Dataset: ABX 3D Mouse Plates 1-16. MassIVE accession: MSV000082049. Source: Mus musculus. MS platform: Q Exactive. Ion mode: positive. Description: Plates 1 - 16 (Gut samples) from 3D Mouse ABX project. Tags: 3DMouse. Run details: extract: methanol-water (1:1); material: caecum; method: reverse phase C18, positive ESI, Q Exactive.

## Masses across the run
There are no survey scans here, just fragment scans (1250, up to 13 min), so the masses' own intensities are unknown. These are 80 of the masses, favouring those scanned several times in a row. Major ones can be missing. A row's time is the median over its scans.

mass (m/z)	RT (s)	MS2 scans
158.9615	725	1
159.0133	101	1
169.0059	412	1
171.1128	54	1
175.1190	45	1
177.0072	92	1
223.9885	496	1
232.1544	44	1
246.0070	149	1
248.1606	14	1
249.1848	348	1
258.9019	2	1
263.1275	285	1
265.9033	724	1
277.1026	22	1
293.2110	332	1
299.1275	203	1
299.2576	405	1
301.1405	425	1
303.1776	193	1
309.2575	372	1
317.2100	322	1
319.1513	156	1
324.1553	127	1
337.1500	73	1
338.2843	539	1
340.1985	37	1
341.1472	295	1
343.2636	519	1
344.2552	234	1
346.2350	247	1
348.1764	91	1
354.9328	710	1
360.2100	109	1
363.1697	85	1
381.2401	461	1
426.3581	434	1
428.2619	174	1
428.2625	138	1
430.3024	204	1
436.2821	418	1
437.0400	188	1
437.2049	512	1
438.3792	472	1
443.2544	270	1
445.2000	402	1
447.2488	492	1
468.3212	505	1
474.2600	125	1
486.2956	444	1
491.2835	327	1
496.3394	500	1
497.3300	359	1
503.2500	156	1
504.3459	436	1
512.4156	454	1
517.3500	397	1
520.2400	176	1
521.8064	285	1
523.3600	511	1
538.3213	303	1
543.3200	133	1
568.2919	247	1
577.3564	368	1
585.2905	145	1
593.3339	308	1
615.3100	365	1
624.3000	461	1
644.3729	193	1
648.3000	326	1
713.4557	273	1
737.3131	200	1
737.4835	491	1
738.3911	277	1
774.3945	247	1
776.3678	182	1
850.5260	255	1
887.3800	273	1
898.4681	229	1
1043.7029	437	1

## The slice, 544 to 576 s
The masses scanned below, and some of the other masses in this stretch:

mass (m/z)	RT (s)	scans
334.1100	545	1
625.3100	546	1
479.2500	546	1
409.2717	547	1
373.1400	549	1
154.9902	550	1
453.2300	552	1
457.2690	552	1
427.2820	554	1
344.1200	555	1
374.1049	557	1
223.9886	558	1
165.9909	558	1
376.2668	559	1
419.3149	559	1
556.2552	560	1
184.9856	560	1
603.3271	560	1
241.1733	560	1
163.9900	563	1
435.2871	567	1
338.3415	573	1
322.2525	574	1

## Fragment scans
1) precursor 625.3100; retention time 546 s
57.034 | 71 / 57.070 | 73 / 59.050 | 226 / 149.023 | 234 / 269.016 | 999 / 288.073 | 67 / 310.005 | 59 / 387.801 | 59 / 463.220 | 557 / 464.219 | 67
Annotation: Low-mass fragments fit 59.050 C3H7O+, 57.070 C4H9+, 57.034 C3H5O+.

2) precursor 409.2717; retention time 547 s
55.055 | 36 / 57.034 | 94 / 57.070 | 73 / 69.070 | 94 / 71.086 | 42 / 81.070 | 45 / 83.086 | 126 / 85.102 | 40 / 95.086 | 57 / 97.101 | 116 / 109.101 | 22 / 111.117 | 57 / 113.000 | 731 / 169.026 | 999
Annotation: Likely formula C20H41O6P ([M+H]+, ion C20H42O6P+).
Peaks:
m/z 57.034 C3H5O+
m/z 57.070 C4H9+
m/z 69.070 C5H9+
m/z 71.086 C5H11+
m/z 81.070 C6H9+
m/z 83.086 C6H11+
m/z 85.102 C6H13+
m/z 95.086 C7H11+
m/z 97.101 C7H13+
m/z 111.117 C8H15+
m/z 113.000 CH6O4P+
m/z 169.026 C4H10O5P+
Chance of each structure for C20H41O6P [M+H]+:
19% CCCCCCCCCCCCCCCC1OCC(COP(=O)(O)OC)O1 (in silico)
81% something else

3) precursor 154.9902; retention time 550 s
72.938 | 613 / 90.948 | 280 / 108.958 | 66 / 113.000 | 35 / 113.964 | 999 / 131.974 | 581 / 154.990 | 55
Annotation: Reads as inorganic or metal-containing ion.

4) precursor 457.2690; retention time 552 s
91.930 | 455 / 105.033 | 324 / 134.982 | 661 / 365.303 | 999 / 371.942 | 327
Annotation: Ion formula probably C22H43NaO6P+. This ion alone may not settle the call.
Peaks:
m/z 105.033 C7H5O+
m/z 134.982 CH5NaO4P+
m/z 365.303 C21H42NaO3+ (CHO3P lost)

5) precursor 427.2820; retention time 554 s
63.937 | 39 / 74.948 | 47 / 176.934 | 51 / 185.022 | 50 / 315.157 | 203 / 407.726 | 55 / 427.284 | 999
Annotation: Ion formula probably C25H40NaO4+.
Peaks:
m/z 185.022 C9H6NaO3+
m/z 315.157 C17H24NaO4+
m/z 427.284 C25H40NaO4+ (precursor)

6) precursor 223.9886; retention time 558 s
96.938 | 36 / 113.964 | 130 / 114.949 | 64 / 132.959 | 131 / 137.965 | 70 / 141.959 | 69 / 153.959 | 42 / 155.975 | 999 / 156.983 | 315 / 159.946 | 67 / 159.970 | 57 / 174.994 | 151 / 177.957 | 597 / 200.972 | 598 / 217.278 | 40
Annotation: Reads as inorganic or metal-containing ion.

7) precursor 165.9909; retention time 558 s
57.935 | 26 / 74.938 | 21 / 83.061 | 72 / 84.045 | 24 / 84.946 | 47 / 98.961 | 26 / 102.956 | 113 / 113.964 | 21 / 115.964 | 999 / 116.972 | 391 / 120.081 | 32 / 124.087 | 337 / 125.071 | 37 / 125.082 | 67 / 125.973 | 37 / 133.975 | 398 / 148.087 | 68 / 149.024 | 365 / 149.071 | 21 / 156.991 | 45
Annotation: Reads as inorganic or metal-containing ion.

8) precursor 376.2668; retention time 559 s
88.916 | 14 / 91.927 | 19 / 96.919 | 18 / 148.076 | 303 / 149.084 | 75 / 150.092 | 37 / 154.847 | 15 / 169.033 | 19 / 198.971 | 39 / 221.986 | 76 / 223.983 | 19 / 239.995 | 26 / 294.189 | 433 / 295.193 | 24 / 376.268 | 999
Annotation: Low-mass fragments fit 150.092 C9H12NO+. Candidate ion formulas, none certain: C23H38NOS+, score 0.25.

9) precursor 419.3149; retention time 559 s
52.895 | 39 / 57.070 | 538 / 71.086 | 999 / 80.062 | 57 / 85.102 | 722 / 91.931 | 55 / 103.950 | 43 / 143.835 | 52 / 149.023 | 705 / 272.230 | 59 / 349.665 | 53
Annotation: Candidate ion formulas, none certain: C26H43O4+, score 0.77. If right, neutral C26H42O4, [M+H]+. Under C26H43O4+: fragment formulas: 149.023 C8H5O3+, 85.102 C6H13+, 71.086 C5H11+, 57.070 C4H9+. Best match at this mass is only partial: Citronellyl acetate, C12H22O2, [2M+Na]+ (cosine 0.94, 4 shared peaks).

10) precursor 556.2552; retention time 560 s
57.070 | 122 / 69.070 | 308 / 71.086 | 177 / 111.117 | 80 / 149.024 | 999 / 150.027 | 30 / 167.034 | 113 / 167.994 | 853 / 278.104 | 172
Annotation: Low-mass fragments fit 111.117 C8H15+, 71.086 C5H11+, 69.070 C5H9+, 57.070 C4H9+.

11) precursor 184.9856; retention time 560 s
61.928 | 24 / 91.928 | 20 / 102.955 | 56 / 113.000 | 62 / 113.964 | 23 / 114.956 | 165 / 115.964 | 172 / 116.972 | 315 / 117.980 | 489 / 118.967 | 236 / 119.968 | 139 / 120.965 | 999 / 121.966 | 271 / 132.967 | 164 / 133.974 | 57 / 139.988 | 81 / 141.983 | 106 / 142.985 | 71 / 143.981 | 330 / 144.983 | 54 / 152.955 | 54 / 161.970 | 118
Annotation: Reads as inorganic or metal-containing ion.

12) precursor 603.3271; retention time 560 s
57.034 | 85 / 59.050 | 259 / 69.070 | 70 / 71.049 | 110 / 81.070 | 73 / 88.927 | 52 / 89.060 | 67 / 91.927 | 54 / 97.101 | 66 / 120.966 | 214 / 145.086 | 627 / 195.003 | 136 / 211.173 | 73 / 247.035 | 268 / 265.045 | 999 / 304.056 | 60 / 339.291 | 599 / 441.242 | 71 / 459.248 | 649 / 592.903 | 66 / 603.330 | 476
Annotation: Ion formula probably C28H53NaO10P+.
Peaks:
m/z 57.034 C3H5O+
m/z 59.050 C3H7O+
m/z 69.070 C5H9+
m/z 71.049 C4H7O+
m/z 81.070 C6H9+
m/z 89.060 C4H9O2+
m/z 97.101 C7H13+
m/z 145.086 C7H13O3+
m/z 195.003 C3H9NaO6P+
m/z 247.035 C7H13NaO6P+
m/z 265.045 C7H15NaO7P+
m/z 459.248 C21H41NaO7P+
m/z 603.330 C28H53NaO10P+ (precursor)

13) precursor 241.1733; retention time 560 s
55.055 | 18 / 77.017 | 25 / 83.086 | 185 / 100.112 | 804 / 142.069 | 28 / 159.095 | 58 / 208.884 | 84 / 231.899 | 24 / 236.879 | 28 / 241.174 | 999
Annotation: [M+H]+ of C13H24N2S; best candidate, uncertain: N,N'-Dicyclohexylthiourea, S=C(NC1CCCCC1)NC1CCCCC1. Likely class: Thioureas.
Peaks:
m/z 83.086 C6H11+
m/z 100.112 C6H14N+
m/z 159.095 C7H15N2S+ (C6H10 lost)
m/z 241.174 C13H25N2S+ (precursor)
Chance of each structure for C13H24N2S [M+H]+:
63% N,N'-Dicyclohexylthiourea, S=C(NC1CCCCC1)NC1CCCCC1
37% something else

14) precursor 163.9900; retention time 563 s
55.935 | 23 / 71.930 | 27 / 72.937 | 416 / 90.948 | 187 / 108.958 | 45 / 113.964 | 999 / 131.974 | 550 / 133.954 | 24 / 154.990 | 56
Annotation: Reads as inorganic or metal-containing ion.

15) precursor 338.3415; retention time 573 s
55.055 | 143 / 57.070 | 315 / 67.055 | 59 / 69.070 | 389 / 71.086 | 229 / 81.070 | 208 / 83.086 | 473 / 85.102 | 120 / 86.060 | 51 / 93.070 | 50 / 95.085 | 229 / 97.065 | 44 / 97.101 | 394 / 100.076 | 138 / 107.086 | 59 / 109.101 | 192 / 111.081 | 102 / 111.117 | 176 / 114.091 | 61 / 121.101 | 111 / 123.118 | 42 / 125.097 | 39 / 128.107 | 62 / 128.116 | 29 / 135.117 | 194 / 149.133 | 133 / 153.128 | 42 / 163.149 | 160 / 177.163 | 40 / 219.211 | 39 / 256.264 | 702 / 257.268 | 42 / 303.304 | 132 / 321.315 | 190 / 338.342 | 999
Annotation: Likely formula C22H43NO ([M+H]+, ion C22H44NO+).
Peaks:
m/z 55.055 C4H7+
m/z 57.070 C4H9+
m/z 67.055 C5H7+
m/z 69.070 C5H9+
m/z 71.086 C5H11+
m/z 81.070 C6H9+
m/z 83.086 C6H11+
m/z 85.102 C6H13+
m/z 86.060 C4H8NO+
m/z 93.070 C7H9+
m/z 95.085 C7H11+
m/z 97.065 C6H9O+
m/z 97.101 C7H13+
m/z 100.076 C5H10NO+
m/z 107.086 C8H11+
m/z 109.101 C8H13+
m/z 111.081 C7H11O+
m/z 111.117 C8H15+
m/z 114.091 C6H12NO+
m/z 121.101 C9H13+
m/z 123.118 C9H15+
m/z 125.097 C8H13O+
m/z 128.107 C7H14NO+
m/z 135.117 C10H15+
m/z 149.133 C11H17+
m/z 153.128 C10H17O+
m/z 163.149 C12H19+
m/z 177.163 C13H21+
m/z 256.264 C16H34NO+ (C6H10 lost)
m/z 303.304 C22H39+ (H2O + NH3 lost)
m/z 321.315 C22H41O+ (NH3 lost)
m/z 338.342 C22H44NO+ (precursor)

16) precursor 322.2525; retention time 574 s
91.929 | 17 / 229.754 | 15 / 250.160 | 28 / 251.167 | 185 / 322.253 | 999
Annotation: Composition C23H32N+; not identified further.
Peaks:
m/z 250.160 C18H20N+ (C5H12 lost)
m/z 251.167 C18H21N+•
m/z 322.253 C23H32N+ (precursor)

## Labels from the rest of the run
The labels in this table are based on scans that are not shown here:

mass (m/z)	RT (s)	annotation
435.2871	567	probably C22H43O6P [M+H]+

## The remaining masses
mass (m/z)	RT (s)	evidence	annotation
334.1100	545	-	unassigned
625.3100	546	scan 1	unassigned
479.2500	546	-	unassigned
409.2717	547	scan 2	probably C20H41O6P [M+H]+
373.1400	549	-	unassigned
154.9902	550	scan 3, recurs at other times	probably an inorganic or metal-containing ion (perhaps background, or a peak's tail)
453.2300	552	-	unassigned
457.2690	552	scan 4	tentatively C22H43NaO6P+
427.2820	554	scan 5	tentatively C25H40NaO4+
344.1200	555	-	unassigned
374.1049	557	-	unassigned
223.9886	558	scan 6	probably an inorganic or metal-containing ion
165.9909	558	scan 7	probably an inorganic or metal-containing ion
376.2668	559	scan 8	unassigned
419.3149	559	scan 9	unassigned
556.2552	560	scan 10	unassigned
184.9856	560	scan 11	probably an inorganic or metal-containing ion
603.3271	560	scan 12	tentatively C28H53NaO10P+
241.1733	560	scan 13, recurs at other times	tentatively N,N'-Dicyclohexylthiourea, C13H24N2S [M+H]+, usually a lab contaminant (perhaps background, or a peak's tail)
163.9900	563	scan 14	probably an inorganic or metal-containing ion
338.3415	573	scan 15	probably C22H43NO [M+H]+
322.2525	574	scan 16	C23H32N+